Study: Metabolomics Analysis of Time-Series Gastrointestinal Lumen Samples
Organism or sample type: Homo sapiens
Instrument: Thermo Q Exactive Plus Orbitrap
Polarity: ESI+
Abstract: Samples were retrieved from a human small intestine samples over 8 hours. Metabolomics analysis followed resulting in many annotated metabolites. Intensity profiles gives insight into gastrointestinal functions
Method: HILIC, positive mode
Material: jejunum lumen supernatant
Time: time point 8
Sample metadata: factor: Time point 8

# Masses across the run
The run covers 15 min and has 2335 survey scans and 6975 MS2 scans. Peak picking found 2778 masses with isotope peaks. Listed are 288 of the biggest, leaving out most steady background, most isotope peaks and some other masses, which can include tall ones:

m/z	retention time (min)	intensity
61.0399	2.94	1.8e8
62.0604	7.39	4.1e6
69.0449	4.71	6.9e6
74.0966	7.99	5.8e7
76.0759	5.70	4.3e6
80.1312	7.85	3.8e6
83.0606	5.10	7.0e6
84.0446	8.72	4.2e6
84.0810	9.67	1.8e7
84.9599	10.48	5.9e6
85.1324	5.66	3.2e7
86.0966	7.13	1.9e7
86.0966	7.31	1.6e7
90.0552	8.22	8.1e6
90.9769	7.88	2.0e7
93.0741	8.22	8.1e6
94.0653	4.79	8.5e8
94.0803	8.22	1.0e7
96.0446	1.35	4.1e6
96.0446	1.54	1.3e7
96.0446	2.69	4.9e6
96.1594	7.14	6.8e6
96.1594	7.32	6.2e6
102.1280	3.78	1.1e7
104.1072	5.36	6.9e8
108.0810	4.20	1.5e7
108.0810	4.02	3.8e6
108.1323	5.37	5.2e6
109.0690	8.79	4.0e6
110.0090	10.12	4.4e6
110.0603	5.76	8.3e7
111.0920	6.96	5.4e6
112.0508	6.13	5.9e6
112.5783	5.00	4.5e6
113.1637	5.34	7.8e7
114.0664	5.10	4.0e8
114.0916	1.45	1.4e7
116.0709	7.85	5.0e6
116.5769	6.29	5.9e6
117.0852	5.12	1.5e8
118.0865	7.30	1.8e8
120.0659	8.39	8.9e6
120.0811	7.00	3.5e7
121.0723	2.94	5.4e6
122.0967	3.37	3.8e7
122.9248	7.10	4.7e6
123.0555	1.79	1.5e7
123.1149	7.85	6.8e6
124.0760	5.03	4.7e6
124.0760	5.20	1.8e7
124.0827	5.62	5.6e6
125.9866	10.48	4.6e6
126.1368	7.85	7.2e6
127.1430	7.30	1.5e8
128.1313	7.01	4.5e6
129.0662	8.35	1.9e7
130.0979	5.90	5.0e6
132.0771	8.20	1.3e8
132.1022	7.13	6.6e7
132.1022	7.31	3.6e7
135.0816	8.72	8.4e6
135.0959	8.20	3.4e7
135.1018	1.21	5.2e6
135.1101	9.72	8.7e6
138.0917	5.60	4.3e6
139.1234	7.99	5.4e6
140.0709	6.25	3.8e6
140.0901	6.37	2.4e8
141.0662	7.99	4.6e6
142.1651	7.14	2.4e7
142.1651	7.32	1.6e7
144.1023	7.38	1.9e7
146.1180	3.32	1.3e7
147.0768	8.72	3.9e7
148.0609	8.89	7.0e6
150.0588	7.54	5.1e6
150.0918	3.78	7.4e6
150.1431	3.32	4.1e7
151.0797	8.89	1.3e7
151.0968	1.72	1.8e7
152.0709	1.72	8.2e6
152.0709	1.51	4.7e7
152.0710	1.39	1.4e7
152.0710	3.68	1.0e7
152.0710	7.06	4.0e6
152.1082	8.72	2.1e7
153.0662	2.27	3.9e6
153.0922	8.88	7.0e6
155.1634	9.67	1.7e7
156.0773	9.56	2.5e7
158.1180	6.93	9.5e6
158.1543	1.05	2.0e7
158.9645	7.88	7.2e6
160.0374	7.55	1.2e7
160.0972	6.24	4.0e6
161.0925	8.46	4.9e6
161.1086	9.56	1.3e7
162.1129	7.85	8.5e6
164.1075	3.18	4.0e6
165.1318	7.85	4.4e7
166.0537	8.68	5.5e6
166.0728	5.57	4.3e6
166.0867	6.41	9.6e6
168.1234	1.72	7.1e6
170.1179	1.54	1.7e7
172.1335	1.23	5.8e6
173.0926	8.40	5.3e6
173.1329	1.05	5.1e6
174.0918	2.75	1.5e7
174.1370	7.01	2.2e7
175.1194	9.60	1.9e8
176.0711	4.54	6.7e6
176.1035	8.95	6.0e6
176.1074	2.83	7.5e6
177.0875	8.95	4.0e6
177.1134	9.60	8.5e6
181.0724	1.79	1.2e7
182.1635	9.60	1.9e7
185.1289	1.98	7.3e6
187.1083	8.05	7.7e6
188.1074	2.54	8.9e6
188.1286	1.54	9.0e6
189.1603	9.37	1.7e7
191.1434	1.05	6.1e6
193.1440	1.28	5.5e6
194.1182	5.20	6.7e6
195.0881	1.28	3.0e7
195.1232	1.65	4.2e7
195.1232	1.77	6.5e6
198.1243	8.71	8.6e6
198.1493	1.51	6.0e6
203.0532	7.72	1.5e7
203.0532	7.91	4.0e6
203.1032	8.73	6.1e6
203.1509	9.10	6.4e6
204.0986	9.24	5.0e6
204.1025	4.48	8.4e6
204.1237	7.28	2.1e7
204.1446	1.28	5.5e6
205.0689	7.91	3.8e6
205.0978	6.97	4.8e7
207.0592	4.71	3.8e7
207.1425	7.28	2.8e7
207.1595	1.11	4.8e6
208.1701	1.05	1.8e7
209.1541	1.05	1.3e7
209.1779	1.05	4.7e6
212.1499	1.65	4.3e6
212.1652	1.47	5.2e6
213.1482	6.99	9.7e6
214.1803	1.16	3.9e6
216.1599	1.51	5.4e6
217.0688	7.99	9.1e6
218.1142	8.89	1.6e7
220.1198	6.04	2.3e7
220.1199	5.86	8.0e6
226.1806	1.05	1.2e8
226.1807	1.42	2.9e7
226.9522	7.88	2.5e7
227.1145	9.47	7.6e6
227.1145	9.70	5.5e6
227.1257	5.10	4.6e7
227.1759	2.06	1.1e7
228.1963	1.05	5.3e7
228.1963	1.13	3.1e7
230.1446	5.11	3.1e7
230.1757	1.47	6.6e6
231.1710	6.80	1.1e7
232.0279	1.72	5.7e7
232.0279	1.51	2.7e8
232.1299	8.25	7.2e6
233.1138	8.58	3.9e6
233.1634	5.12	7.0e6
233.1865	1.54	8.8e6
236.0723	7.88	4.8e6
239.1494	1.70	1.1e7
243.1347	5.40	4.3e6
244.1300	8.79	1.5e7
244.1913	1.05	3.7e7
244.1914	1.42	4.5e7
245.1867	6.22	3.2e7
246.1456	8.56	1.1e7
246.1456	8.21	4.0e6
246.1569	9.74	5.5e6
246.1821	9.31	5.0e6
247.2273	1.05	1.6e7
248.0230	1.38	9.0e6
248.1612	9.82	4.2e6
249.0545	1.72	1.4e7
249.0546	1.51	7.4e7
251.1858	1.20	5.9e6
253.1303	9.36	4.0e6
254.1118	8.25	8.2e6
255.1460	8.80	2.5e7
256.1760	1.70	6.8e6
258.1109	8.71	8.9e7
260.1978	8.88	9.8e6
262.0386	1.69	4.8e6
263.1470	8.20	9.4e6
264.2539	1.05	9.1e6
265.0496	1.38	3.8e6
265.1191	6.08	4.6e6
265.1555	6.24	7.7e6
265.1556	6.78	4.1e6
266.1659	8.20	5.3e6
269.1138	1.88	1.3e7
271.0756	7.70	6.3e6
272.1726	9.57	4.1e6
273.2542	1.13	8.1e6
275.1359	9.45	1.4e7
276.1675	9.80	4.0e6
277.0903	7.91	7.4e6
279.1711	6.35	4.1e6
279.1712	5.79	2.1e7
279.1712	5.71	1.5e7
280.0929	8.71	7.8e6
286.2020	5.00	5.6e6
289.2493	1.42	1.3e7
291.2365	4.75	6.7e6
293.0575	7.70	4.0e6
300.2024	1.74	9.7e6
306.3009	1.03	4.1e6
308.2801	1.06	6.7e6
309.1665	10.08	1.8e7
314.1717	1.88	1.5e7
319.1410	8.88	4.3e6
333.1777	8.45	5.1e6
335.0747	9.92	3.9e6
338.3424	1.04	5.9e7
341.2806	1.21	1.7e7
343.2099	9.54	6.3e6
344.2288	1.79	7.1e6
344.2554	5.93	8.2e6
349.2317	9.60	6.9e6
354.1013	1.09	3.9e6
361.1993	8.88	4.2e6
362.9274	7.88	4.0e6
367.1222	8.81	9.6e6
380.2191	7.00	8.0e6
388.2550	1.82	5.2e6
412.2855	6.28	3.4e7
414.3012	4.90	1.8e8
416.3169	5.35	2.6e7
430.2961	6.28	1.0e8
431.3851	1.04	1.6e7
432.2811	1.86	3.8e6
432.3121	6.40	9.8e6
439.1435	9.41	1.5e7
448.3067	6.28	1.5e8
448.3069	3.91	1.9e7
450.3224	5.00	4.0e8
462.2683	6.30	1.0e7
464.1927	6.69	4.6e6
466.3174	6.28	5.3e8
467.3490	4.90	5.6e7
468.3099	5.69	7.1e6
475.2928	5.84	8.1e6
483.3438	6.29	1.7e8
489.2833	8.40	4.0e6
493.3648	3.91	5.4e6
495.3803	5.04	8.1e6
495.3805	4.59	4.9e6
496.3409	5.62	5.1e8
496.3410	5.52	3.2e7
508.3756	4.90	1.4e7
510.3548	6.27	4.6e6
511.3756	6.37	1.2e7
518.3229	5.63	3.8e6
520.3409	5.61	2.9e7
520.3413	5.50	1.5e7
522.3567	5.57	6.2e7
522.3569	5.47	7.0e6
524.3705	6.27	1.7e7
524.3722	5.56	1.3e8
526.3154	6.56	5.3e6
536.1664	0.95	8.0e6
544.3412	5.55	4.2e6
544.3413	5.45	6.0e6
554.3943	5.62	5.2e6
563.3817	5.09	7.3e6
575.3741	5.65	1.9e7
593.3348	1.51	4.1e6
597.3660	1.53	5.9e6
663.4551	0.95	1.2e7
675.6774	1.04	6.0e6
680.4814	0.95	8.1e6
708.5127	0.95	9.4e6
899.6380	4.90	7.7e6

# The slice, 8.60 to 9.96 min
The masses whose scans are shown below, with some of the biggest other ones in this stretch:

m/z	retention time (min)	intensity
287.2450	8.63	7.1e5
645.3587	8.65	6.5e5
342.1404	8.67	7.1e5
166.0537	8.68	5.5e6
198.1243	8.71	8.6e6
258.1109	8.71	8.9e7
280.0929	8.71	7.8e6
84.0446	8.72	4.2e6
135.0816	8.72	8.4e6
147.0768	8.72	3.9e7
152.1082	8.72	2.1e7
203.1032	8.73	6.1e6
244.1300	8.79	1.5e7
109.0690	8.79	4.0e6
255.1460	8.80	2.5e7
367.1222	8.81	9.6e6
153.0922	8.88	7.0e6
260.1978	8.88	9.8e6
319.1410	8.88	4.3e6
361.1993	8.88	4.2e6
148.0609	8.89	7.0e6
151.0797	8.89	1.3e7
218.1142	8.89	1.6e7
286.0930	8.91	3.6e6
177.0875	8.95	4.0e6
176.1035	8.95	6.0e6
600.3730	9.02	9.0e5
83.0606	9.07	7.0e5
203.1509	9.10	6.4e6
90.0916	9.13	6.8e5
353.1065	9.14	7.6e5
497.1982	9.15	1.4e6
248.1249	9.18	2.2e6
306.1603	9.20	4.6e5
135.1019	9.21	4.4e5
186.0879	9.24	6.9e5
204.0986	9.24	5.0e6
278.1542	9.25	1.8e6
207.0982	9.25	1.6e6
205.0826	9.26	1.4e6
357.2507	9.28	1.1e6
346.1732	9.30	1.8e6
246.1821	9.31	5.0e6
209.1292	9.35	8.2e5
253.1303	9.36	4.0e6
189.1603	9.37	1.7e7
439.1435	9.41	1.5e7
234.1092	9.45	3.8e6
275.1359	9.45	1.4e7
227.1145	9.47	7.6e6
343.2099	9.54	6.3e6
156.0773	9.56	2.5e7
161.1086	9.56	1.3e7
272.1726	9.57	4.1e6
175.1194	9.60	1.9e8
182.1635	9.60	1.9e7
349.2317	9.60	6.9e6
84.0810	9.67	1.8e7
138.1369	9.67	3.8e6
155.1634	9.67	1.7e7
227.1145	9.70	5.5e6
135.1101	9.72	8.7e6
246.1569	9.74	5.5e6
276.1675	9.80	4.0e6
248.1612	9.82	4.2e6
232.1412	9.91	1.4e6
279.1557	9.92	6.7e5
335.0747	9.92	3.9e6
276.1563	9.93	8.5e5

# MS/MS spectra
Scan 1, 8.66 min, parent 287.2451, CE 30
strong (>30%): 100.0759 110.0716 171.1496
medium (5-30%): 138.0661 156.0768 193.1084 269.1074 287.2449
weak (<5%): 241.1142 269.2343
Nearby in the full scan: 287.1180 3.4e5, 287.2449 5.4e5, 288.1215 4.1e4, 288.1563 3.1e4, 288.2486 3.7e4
C14H31N4O2+; most likely C14H30N4O2 as [M+H]+. No structure assigned. Confidence 0.85.
Structure candidates for C14H30N4O2 [M+H]+, most likely first:
  N1,N12-Diacetylspermine, CC(=O)NCCCNCCCCNCCCNC(C)=O, p=49%
  something else, p=51%
Assigned peaks:
  100.0759 C5H10NO+ loss of C9H21N3O
  110.0716 C5H8N3+
  138.0661 C6H8N3O+
  156.0768 C6H10N3O2+
  171.1496 C9H19N2O+ loss of C5H12N2O
  287.2449 C14H31N4O2+ precursor

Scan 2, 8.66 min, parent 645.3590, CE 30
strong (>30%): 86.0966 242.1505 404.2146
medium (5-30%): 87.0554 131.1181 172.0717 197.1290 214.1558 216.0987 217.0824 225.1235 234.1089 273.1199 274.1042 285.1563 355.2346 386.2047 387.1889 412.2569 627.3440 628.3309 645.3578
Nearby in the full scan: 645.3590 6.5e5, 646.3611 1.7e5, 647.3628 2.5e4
C27H49N8O10+; most likely C27H48N8O10 as [M+H]+. No structure assigned. Confidence 1.00.
Assigned peaks:
  86.0966 C5H12N+
  87.0554 C3H7N2O+
  131.1181 C6H15N2O+
  172.0717 C6H10N3O3+
  197.1290 C10H17N2O2+
  214.1558 C10H20N3O2+
  216.0987 C8H14N3O4+
  217.0824 C8H13N2O5+
  225.1235 C11H17N2O3+
  234.1089 C8H16N3O5+
  242.1505 C11H20N3O3+
  273.1199 C10H17N4O5+
  274.1042 C10H16N3O6+
  285.1563 C12H21N4O4+
  386.2047 C16H28N5O6+
  387.1889 C16H27N4O7+
  404.2146 C16H30N5O7+
  412.2569 C19H34N5O5+
  628.3309 C27H46N7O10+ loss of NH3
  645.3578 C27H49N8O10+ precursor

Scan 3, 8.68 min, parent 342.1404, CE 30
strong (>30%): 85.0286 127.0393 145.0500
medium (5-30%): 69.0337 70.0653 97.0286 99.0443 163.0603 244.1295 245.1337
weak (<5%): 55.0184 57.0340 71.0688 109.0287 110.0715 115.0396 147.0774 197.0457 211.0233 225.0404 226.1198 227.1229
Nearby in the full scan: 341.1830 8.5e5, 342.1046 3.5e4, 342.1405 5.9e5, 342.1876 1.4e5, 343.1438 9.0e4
C12H24NO10+; most likely C12H20O10 as [M+NH4]+. No structure assigned. Confidence 0.97.
Structure candidates for C12H20O10 [M+NH4]+, most likely first:
  bis-fructose 2',1:2,1'-dianhydride, OCC1OC2(COC3(CO2)OC(CO)C(O)C3O)C(O)C1O, p=11%
  OCC1OC(O)C(O)C(O)C1OC1OC2COC(C2O)C1O, p=10%
  OCC1OC2OCC3(OCC(O)C(O)C3O)OC2C(O)C1O, p=10%
  OCC1OC2OC3C(OC(CO)C(O)C3O)OC2C(O)C1O, p=10%
  OCC1OC2OCC3(OC(CO)C(O)C3O)OC2C(O)C1O, p=9%
  something else, p=50%
Assigned peaks:
  69.0337 C4H5O+
  85.0286 C4H5O2+
  97.0286 C5H5O2+
  99.0443 C5H7O2+
  127.0393 C6H7O3+
  145.0500 C6H9O4+ loss of C6H15NO6
  163.0603 C6H11O5+ loss of C6H13NO5

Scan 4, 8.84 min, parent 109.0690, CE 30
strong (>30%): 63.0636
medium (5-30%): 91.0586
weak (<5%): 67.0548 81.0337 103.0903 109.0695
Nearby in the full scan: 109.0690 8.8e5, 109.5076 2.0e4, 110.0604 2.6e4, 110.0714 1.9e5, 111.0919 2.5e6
Precursor loses H2O to 91.0586, CH2O2 to 63.0636. Formula: undetermined. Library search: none.

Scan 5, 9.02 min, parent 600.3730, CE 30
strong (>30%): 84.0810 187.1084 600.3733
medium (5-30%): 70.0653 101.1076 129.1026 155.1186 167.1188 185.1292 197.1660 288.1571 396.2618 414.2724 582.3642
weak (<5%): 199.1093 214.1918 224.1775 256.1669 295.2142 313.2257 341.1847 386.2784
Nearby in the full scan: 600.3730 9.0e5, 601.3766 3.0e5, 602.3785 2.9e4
C27H50N7O8+; most likely C27H49N7O8 as [M+H]+. No structure assigned. Confidence 0.85. Likely class: Carboxylic acids and derivatives.
Assigned peaks:
  70.0653 C4H8N+
  84.0810 C5H10N+
  101.1076 C5H13N2+
  129.1026 C6H13N2O+
  155.1186 C8H15N2O+
  167.1188 C9H15N2O+
  185.1292 C9H17N2O2+
  187.1084 C8H15N2O3+
  197.1660 C11H21N2O+
  295.2142 C15H27N4O2+
  396.2618 C19H34N5O4+
  414.2724 C19H36N5O5+ loss of C8H14N2O3
  582.3642 C27H48N7O7+ loss of H2O
  600.3733 C27H50N7O8+ precursor

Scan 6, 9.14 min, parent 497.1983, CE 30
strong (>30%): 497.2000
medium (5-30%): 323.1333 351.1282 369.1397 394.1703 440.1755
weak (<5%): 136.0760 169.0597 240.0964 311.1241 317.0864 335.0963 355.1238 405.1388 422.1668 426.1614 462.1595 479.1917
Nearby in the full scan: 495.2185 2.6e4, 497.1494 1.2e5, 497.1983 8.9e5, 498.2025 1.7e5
C18H30N6NaO9+; most likely C18H30N6O9 as [M+Na]+. No structure assigned. Confidence 0.73.
Assigned peaks:
  136.0760 C8H10NO+
  240.0964 C8H15N3NaO4+
  317.0864 C12H14N4NaO5+ loss of C6H16N2O4
  323.1333 C12H20N4NaO5+ loss of C6H10N2O4
  351.1282 C13H20N4NaO6+ loss of C5H10N2O3
  369.1397 C13H22N4NaO7+ loss of C5H8N2O2
  394.1703 C15H25N5NaO6+ loss of C3H5NO3
  426.1614 C15H25N5NaO8+ loss of C3H5NO
  440.1755 C16H27N5NaO8+ loss of C2H3NO
  497.2000 C18H30N6NaO9+ precursor

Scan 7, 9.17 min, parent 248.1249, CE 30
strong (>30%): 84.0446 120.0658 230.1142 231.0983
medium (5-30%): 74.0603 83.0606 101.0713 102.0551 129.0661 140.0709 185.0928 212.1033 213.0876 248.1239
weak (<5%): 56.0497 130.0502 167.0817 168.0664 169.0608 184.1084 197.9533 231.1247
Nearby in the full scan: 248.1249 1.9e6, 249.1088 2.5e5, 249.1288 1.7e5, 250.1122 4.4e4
[M+H]+ of C9H17N3O5; a weak lead is Glutaminyl-threonine, CC(O)C(NC(=O)C(N)CCC(N)=O)C(=O)O or something close to it. Confidence 0.59. Likely class: Carboxylic acids and derivatives.
Assigned peaks:
  74.0603 C3H8NO+ loss of C6H10N2O4
  83.0606 C4H7N2+ loss of C5H11NO5
  84.0446 C4H6NO+ loss of C5H12N2O4
  101.0713 C4H9N2O+ loss of C5H9NO4
  102.0551 C4H8NO2+ loss of C5H10N2O3
  120.0658 C4H10NO3+ loss of C5H8N2O2
  129.0661 C5H9N2O2+ loss of C4H9NO3
  130.0502 C5H8NO3+ loss of C4H10N2O2
  140.0709 C7H10NO2+ loss of C2H8N2O3
  185.0928 C8H13N2O3+ loss of CH5NO2
  212.1033 C9H14N3O3+ loss of 2 H2O
  213.0876 C9H13N2O4+ loss of H2O + NH3
  230.1142 C9H16N3O4+ loss of H2O
  231.0983 C9H15N2O5+ loss of NH3
  248.1239 C9H18N3O5+ precursor

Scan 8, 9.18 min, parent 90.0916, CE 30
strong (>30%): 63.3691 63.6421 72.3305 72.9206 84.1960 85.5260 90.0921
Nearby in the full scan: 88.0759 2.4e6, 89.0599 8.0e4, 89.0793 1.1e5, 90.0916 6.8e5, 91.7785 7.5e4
Ion formula C4H12NO+; adduct and structure open. This scan alone may not settle the call. Much of the strong signal is not assigned to this ion.

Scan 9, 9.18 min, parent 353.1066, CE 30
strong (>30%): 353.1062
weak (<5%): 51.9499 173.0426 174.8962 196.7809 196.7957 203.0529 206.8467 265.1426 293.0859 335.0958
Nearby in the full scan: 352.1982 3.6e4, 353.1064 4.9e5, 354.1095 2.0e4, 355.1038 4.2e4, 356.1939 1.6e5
Ion formula C11H22NaO11+; adduct and structure open. This scan alone may not settle the call.

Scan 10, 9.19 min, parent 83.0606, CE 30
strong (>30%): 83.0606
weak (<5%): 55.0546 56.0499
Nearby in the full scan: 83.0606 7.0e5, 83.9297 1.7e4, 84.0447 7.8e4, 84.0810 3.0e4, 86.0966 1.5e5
C4H7N2+; most likely C4H6N2 as [M+H]+. No structure assigned. Confidence 0.93.
Structure candidates for C4H6N2 [M+H]+, most likely first:
  Fomepizole, Cc1cn[nH]c1, p=19%
  4-methylimidazole, Cc1cnc[nH]1, p=5%
  N-methylpyrazole, Cn1cccn1, p=4%
  5-methyl-1H-pyrazole, Cc1ccn[nH]1, p=3%
  1-Methylimidazole, Cn1ccnc1, p=3%
  something else, p=66%
Assigned peaks:
  56.0499 C3H6N+ loss of HCN
  83.0606 C4H7N2+ precursor

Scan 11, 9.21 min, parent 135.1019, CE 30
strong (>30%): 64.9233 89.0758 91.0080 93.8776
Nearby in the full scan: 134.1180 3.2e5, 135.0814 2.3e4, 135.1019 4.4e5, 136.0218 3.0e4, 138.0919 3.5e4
Ion formula probably C6H15O3+. Much of the strong signal is not assigned to this ion.

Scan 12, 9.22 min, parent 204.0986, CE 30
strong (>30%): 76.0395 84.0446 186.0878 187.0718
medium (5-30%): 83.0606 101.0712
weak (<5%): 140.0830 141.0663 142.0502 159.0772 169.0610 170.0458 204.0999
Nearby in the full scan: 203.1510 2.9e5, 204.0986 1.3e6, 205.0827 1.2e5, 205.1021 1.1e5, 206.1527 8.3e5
[M+H]+ of C7H13N3O4; a weak lead is NC(=O)CCC(N)C(=O)NCC(=O)O or something close to it. Confidence 0.64.
Assigned peaks:
  76.0395 C2H6NO2+ loss of C5H8N2O2
  83.0606 C4H7N2+ loss of C3H7NO4
  84.0446 C4H6NO+ loss of C3H8N2O3
  101.0712 C4H9N2O+ loss of C3H5NO3
  141.0663 C6H9N2O2+ loss of CH5NO2
  169.0610 C7H9N2O3+ loss of H2O + NH3
  186.0878 C7H12N3O3+ loss of H2O
  187.0718 C7H11N2O4+ loss of NH3
  204.0999 C7H14N3O4+ precursor

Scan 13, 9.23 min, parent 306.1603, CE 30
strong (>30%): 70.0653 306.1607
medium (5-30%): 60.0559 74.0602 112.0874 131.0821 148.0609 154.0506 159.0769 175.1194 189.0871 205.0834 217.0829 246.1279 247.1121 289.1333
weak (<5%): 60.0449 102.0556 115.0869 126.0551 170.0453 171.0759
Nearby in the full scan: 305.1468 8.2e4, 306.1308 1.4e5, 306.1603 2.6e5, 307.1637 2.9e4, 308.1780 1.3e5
Ion formula probably C11H24N5O3S+. Confidence 0.56.
Structure candidates for C11H23N5O3S [M+H]+, most likely first:
  Arginylmethionine, CSCCC(NC(=O)C(N)CCCNC(=N)N)C(=O)O, p=35%
  methionylarginine, CSCCC(N)C(=O)NC(CCCNC(=N)N)C(=O)O, p=10%
  CSCCC(N)C(=O)OC(=O)C(N)CCCN=C(N)N, p=4%
  something else, p=51%
Assigned peaks:
  60.0449 C2H6NO+
  70.0653 C4H8N+
  74.0602 C3H8NO+
  102.0556 C4H8NO2+
  112.0874 C5H10N3+ loss of C6H14N2O3S
  115.0869 C5H11N2O+ loss of C6H13N3O2S
  126.0551 C6H8NO2+ loss of C5H16N4OS
  131.0821 C5H11N2O2+ loss of C6H13N3OS
  154.0506 C7H8NO3+
  159.0769 C6H11N2O3+ loss of C5H13N3S
  175.1194 C6H15N4O2+ loss of C5H9NOS
  246.1279 C10H20N3O2S+ loss of CH4N2O
  247.1121 C10H19N2O3S+ loss of CH5N3
  289.1333 C11H21N4O3S+ loss of NH3
  306.1607 C11H24N5O3S+ precursor

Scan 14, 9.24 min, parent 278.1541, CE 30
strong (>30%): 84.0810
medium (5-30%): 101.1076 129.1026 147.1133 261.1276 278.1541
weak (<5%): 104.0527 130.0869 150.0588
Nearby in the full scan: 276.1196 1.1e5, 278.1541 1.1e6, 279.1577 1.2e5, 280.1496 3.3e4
[M+H]+ of C11H23N3O3S; a weak lead is Lys-Met, CSCCC(NC(=O)C(N)CCCCN)C(=O)O or something close to it. Confidence 0.54.
Assigned peaks:
  84.0810 C5H10N+ loss of C6H14N2O3S
  101.1076 C5H13N2+ loss of C6H11NO3S
  129.1026 C6H13N2O+ loss of C5H11NO2S
  147.1133 C6H15N2O2+ loss of C5H9NOS
  261.1276 C11H21N2O3S+ loss of NH3
  278.1541 C11H24N3O3S+ precursor

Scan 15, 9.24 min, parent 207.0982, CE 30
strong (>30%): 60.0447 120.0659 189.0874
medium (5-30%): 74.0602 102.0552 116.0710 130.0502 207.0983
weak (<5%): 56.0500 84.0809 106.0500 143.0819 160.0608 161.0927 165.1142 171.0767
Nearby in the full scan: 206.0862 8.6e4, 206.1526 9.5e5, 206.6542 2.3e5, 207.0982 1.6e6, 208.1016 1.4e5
Likely Serinylthreonine, CC(O)C(NC(=O)C(N)CO)C(=O)O or a close isomer (C7H14N2O5, [M+H]+). Confidence 0.71.
Assigned peaks:
  60.0447 C2H6NO+ loss of C5H9NO4
  74.0602 C3H8NO+ loss of C4H7NO4
  102.0552 C4H8NO2+ loss of C3H7NO3
  116.0710 C5H10NO2+ loss of C2H5NO3
  120.0659 C4H10NO3+ loss of C3H5NO2
  130.0502 C5H8NO3+ loss of C2H7NO2
  189.0874 C7H13N2O4+ loss of H2O
  207.0983 C7H15N2O5+ precursor

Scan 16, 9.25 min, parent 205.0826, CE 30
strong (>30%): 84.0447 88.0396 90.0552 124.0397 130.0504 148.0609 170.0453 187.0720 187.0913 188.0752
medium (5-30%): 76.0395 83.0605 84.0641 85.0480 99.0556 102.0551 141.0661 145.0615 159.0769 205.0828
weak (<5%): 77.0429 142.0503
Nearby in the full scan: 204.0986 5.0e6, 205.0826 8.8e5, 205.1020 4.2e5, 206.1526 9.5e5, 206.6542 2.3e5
Ion formula C7H13N2O5+; adduct and structure open. Confidence 1.00. Likely class: Carboxylic acids and derivatives.
Assigned peaks:
  76.0395 C2H6NO2+ loss of C5H7NO3
  83.0605 C4H7N2+ loss of C3H6O5
  84.0447 C4H6NO+ loss of C3H7NO4
  88.0396 C3H6NO2+ loss of C4H7NO3
  90.0552 C3H8NO2+ loss of C4H5NO3
  99.0556 C4H7N2O+ loss of C3H6O4
  102.0551 C4H8NO2+ loss of C3H5NO3
  124.0397 C6H6NO2+
  130.0504 C5H8NO3+ loss of C2H5NO2
  141.0661 C6H9N2O2+ loss of CH2O2 + H2O
  145.0615 C5H9N2O3+ loss of C2H4O2
  148.0609 C5H10NO4+ loss of C2H3NO
  159.0769 C6H11N2O3+ loss of CH2O2
  170.0453 C7H8NO4+ loss of H2O + NH3
  187.0720 C7H11N2O4+ loss of H2O
  205.0828 C7H13N2O5+ precursor

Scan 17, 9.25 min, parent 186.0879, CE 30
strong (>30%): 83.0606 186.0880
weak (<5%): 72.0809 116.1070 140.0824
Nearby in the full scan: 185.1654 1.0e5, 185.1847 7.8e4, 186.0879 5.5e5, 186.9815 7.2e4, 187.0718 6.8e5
Appears at about the same time as scan 12, and together they fit one molecule, C7H13N3O4, as [M+H]+ there and [M+H-H2O]+ here. So this ion is probably C7H12N3O3+.
Assigned peaks:
  83.0606 C4H7N2+ loss of C3H5NO3
  140.0824 C6H10N3O+ loss of CH2O2
  186.0880 C7H12N3O3+ precursor

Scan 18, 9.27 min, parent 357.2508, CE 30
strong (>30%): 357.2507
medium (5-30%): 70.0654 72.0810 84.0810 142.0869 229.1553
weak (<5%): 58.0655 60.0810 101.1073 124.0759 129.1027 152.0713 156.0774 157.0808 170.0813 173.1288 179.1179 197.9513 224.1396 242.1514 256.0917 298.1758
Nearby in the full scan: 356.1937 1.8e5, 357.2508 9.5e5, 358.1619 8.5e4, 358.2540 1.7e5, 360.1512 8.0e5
C17H33N4O4+; most likely C17H32N4O4 as [M+H]+. No structure assigned. This spectrum alone may not be enough to confirm it. Confidence 0.70.
Assigned peaks:
  58.0655 C3H8N+
  60.0810 C3H10N+
  70.0654 C4H8N+
  72.0810 C4H10N+
  84.0810 C5H10N+
  101.1073 C5H13N2+
  124.0759 C7H10NO+
  129.1027 C6H13N2O+
  142.0869 C7H12NO2+
  152.0713 C8H10NO2+
  156.0774 C6H10N3O2+
  170.0813 C8H12NO3+ loss of C9H21N3O
  173.1288 C8H17N2O2+ loss of C9H16N2O2
  179.1179 C10H15N2O+ loss of C7H18N2O3
  224.1396 C11H18N3O2+ loss of C6H15NO2
  229.1553 C11H21N2O3+ loss of C6H12N2O
  242.1514 C11H20N3O3+ loss of C6H13NO
  357.2507 C17H33N4O4+ precursor

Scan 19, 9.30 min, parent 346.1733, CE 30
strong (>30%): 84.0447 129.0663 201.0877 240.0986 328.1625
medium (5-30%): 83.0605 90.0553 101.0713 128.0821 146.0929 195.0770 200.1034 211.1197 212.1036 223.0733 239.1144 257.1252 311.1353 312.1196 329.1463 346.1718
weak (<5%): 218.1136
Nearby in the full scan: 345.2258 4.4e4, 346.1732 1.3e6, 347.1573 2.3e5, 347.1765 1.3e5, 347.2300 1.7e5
[M+H]+ of C13H23N5O6; a weak lead is Gln-Gln-Ala, CC(NC(=O)C(CCC(N)=O)NC(=O)C(N)CCC(N)=O)C(=O)O or something close to it. Confidence 0.52. Likely class: Polypeptides.
Structure candidates for C13H23N5O6 [M+H]+, most likely first:
  Gln-Gln-Ala, CC(NC(=O)C(CCC(N)=O)NC(=O)C(N)CCC(N)=O)C(=O)O, p=35%
  something else, p=65%
Assigned peaks:
  83.0605 C4H7N2+
  84.0447 C4H6NO+
  90.0553 C3H8NO2+
  101.0713 C4H9N2O+
  128.0821 C5H10N3O+
  129.0663 C5H9N2O2+
  146.0929 C5H12N3O2+
  195.0770 C9H11N2O3+ loss of C4H13N3O3
  200.1034 C8H14N3O3+ loss of C5H10N2O3
  201.0877 C8H13N2O4+ loss of C5H11N3O2
  211.1197 C9H15N4O2+ loss of C4H9NO4
  212.1036 C9H14N3O3+ loss of C4H10N2O3
  218.1136 C8H16N3O4+ loss of C5H8N2O2
  239.1144 C10H15N4O3+ loss of C3H9NO3
  240.0986 C10H14N3O4+ loss of C3H10N2O2
  257.1252 C10H17N4O4+ loss of C3H7NO2
  311.1353 C13H19N4O5+ loss of H2O + NH3
  328.1625 C13H22N5O5+ loss of H2O
  329.1463 C13H21N4O6+ loss of NH3
  346.1718 C13H24N5O6+ precursor

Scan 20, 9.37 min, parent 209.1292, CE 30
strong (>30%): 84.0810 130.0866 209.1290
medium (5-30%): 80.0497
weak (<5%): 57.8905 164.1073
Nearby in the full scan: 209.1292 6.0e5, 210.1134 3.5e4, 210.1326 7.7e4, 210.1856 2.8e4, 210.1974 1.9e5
Ion formula C11H17N2O2+; adduct and structure open. This scan alone may not settle the call. Confidence 0.98.
Assigned peaks:
  80.0497 C5H6N+ loss of C6H11NO2
  84.0810 C5H10N+ loss of C6H7NO2
  130.0866 C6H12NO2+ loss of C5H5N
  209.1290 C11H17N2O2+ precursor

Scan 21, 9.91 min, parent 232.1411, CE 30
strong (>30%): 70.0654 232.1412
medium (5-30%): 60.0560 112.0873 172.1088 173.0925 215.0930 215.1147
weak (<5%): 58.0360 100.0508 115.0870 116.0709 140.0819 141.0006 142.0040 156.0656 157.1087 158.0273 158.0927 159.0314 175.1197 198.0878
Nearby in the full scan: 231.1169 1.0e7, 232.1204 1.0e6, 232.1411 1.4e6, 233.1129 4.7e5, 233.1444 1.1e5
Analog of 2-(2-amino-5-carbamimidamidopentanamido)-3-methylpentanoic acid (CCC(C)C(NC(=O)C(N)CCCN=C(N)N)C(=O)O); mass difference -56.0626, -C4H8. 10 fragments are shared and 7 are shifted. That gives C8H17N5O3 ([M+H]+). Treat the relationship as a lead only.
Assigned peaks:
  70.0654 C4H8N+ loss of C4H10N4O3
  100.0508 C3H6N3O+ loss of C5H12N2O2
  112.0873 C5H10N3+ loss of C3H8N2O3
  115.0870 C5H11N2O+ loss of C3H7N3O2
  116.0709 C5H10NO2+ loss of C3H8N4O
  140.0819 C6H10N3O+ loss of C2H8N2O2
  157.1087 C6H13N4O+ loss of C2H5NO2
  158.0927 C6H12N3O2+ loss of C2H6N2O
  172.1088 C7H14N3O2+ loss of CH4N2O
  173.0925 C7H13N2O3+ loss of CH5N3
  175.1197 C6H15N4O2+ loss of C2H3NO
  215.1147 C8H15N4O3+ loss of NH3
  232.1412 C8H18N5O3+ precursor

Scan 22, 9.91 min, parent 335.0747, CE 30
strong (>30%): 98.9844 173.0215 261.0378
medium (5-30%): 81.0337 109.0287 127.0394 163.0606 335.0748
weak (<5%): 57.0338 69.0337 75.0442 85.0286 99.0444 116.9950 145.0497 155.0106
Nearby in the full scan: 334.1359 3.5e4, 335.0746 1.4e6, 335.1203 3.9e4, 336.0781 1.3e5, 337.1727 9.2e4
C9H20O11P+; most likely C9H19O11P as [M+H]+. No structure assigned. Confidence 1.00.
Structure candidates for C9H19O11P [M+H]+, most likely first:
  Glycerylphosphoinositol, O=P(O)(OCC(O)CO)OC1C(O)C(O)C(O)C(O)C1O, p=39%
  O=P(O)(OCC(O)CO)OC1OC(CO)C(O)C(O)C1O, p=4%
  O=P(O)(OC(CO)CO)OC1C(O)C(O)C(O)C(O)C1O (in silico), p=3%
  something else, p=54%
Assigned peaks:
  81.0337 C5H5O+
  98.9844 H4O4P+
  109.0287 C6H5O2+
  127.0394 C6H7O3+
  163.0606 C6H11O5+ loss of C3H9O6P
  173.0215 C3H10O6P+ loss of C6H10O5
  261.0378 C6H14O9P+ loss of C3H6O2
  335.0748 C9H20O11P+ precursor

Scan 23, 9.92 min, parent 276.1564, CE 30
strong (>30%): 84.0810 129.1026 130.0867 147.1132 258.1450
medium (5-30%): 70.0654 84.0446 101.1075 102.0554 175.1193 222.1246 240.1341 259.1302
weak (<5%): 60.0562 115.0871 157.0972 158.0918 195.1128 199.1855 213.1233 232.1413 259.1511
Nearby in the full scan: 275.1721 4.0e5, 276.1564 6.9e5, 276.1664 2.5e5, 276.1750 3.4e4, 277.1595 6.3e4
Level 3: related to the [M+H]+ ion of N5-Acetyl-N2-gamma-L-glutamyl-L-ornithine, CC(=O)NCCCC(NC(=O)CCC(N)C(=O)O)C(=O)O, with -CO (-27.9949 Da). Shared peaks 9, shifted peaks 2. So [M+H]+ of C11H21N3O5. Treat the relationship as a lead only.
Assigned peaks:
  70.0654 C4H8N+
  84.0810 C5H10N+ loss of C6H12N2O5
  101.1075 C5H13N2+ loss of C6H9NO5
  129.1026 C6H13N2O+ loss of C5H9NO4
  130.0867 C6H12NO2+ loss of C5H10N2O3
  147.1132 C6H15N2O2+ loss of C5H7NO3
  195.1128 C10H15N2O2+
  213.1233 C10H17N2O3+ loss of CH5NO2
  222.1246 C11H16N3O2+ loss of 3 H2O
  240.1341 C11H18N3O3+ loss of 2 H2O
  258.1450 C11H20N3O4+ loss of H2O

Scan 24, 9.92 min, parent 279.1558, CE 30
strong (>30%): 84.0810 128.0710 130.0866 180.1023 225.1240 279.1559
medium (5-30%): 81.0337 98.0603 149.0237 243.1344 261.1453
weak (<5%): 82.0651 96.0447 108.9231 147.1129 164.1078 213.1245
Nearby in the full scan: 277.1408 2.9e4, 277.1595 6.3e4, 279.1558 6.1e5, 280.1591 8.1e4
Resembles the [M+H]+ spectrum of fructosyl-lysine (NC(CCCCNCC(=O)C(O)C(O)C(O)CO)C(=O)O, m/z 309.1656); the precursor differs by -CH2O. (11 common, 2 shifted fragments) That gives C11H22N2O6 ([M+H]+). The scaffold is a hypothesis.
Assigned peaks:
  81.0337 C5H5O+
  82.0651 C5H8N+ loss of C6H15NO6
  84.0810 C5H10N+ loss of C6H13NO6
  96.0447 C5H6NO+
  98.0603 C5H8NO+ loss of C6H15NO5
  128.0710 C6H10NO2+ loss of C5H13NO4
  130.0866 C6H12NO2+ loss of C5H11NO4
  147.1129 C6H15N2O2+ loss of C5H8O4
  164.1078 C10H14NO+
  180.1023 C10H14NO2+
  225.1240 C11H17N2O3+ loss of 3 H2O
  243.1344 C11H19N2O4+ loss of 2 H2O
  261.1453 C11H21N2O5+ loss of H2O
  279.1559 C11H23N2O6+ precursor

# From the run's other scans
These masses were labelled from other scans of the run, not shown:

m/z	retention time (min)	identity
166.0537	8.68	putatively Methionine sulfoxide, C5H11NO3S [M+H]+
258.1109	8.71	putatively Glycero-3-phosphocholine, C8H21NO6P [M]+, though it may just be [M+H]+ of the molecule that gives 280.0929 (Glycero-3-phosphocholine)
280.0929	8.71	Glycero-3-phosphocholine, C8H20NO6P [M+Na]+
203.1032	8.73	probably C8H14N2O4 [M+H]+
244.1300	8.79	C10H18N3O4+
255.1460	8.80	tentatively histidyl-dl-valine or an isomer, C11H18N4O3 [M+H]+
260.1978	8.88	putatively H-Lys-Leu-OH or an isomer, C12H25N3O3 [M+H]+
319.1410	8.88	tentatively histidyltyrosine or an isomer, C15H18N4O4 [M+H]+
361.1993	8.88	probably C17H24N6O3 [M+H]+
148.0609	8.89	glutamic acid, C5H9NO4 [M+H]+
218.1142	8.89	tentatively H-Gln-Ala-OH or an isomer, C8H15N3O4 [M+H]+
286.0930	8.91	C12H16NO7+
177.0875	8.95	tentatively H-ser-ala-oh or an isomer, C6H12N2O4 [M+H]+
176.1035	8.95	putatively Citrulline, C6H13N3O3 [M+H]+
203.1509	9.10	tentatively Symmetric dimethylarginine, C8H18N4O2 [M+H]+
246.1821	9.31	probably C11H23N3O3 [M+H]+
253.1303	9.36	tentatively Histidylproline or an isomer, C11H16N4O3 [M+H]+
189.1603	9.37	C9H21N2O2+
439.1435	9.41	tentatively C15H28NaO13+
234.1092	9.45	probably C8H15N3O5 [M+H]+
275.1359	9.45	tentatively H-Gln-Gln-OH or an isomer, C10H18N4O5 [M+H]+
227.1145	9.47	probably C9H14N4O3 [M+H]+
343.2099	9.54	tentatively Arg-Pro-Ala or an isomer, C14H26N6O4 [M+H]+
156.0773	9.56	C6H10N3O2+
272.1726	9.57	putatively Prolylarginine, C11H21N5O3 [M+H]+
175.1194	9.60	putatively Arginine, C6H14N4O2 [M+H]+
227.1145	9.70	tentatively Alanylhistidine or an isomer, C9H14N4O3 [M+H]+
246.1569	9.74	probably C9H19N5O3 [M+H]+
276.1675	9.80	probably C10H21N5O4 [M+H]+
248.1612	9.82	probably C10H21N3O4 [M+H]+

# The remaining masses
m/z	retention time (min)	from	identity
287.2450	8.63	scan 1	probably C14H30N4O2 [M+H]+
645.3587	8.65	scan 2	probably C27H48N8O10 [M+H]+
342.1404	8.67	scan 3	probably C12H20O10 [M+NH4]+
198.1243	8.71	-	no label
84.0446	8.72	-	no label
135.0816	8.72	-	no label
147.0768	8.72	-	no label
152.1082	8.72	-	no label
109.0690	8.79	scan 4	no label
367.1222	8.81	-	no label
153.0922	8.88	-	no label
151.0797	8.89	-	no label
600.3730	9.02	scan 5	probably C27H49N7O8 [M+H]+
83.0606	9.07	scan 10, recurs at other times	probably C4H6N2 [M+H]+ (perhaps background, or a peak's tail)
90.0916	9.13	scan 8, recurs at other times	probably C4H12NO+ (the spectrum may be mixed) (perhaps background, or a peak's tail)
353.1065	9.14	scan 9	probably C11H22NaO11+
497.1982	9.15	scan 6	probably C18H30N6O9 [M+Na]+
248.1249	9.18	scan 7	tentatively Glutaminyl-threonine or an isomer, C9H17N3O5 [M+H]+
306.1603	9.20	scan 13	tentatively C11H24N5O3S+
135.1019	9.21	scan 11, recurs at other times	tentatively C6H15O3+ (the spectrum may be mixed) (perhaps background, or a peak's tail)
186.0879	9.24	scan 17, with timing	probably [M+H-H2O]+ of the molecule that gives 204.0986 (tentatively NC(=O)CCC(N)C(=O)NCC(=O)O or an isomer)
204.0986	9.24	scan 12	tentatively NC(=O)CCC(N)C(=O)NCC(=O)O or an isomer, C7H13N3O4 [M+H]+
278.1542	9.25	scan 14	tentatively Lys-Met or an isomer, C11H23N3O3S [M+H]+
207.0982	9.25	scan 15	likely Serinylthreonine or an isomer, C7H14N2O5 [M+H]+
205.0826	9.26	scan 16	C7H13N2O5+
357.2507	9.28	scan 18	probably C17H32N4O4 [M+H]+
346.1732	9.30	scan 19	tentatively Gln-Gln-Ala or an isomer, C13H23N5O6 [M+H]+
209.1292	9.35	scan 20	probably C11H17N2O2+
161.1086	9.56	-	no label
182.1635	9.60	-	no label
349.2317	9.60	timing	probably [2M+H]+ of the molecule that gives 175.1194 (putatively Arginine)
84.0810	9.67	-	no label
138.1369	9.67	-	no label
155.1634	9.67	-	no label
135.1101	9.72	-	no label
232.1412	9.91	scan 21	probably C8H17N5O3 [M+H]+
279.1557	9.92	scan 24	probably C11H22N2O6 [M+H]+
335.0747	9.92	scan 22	probably C9H19O11P [M+H]+
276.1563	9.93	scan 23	probably C11H21N3O5 [M+H]+

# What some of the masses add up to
- At 9.24 min, 2 masses probably come from one molecule, tentatively NC(=O)CCC(N)C(=O)NCC(=O)O or an isomer (C7H13N3O4): 204.0986 [M+H]+ and 186.0879 [M+H-H2O]+.
- At 9.60 min, 2 masses probably come from one molecule, putatively Arginine (C6H14N4O2): 175.1194 [M+H]+ and 349.2317 [2M+H]+.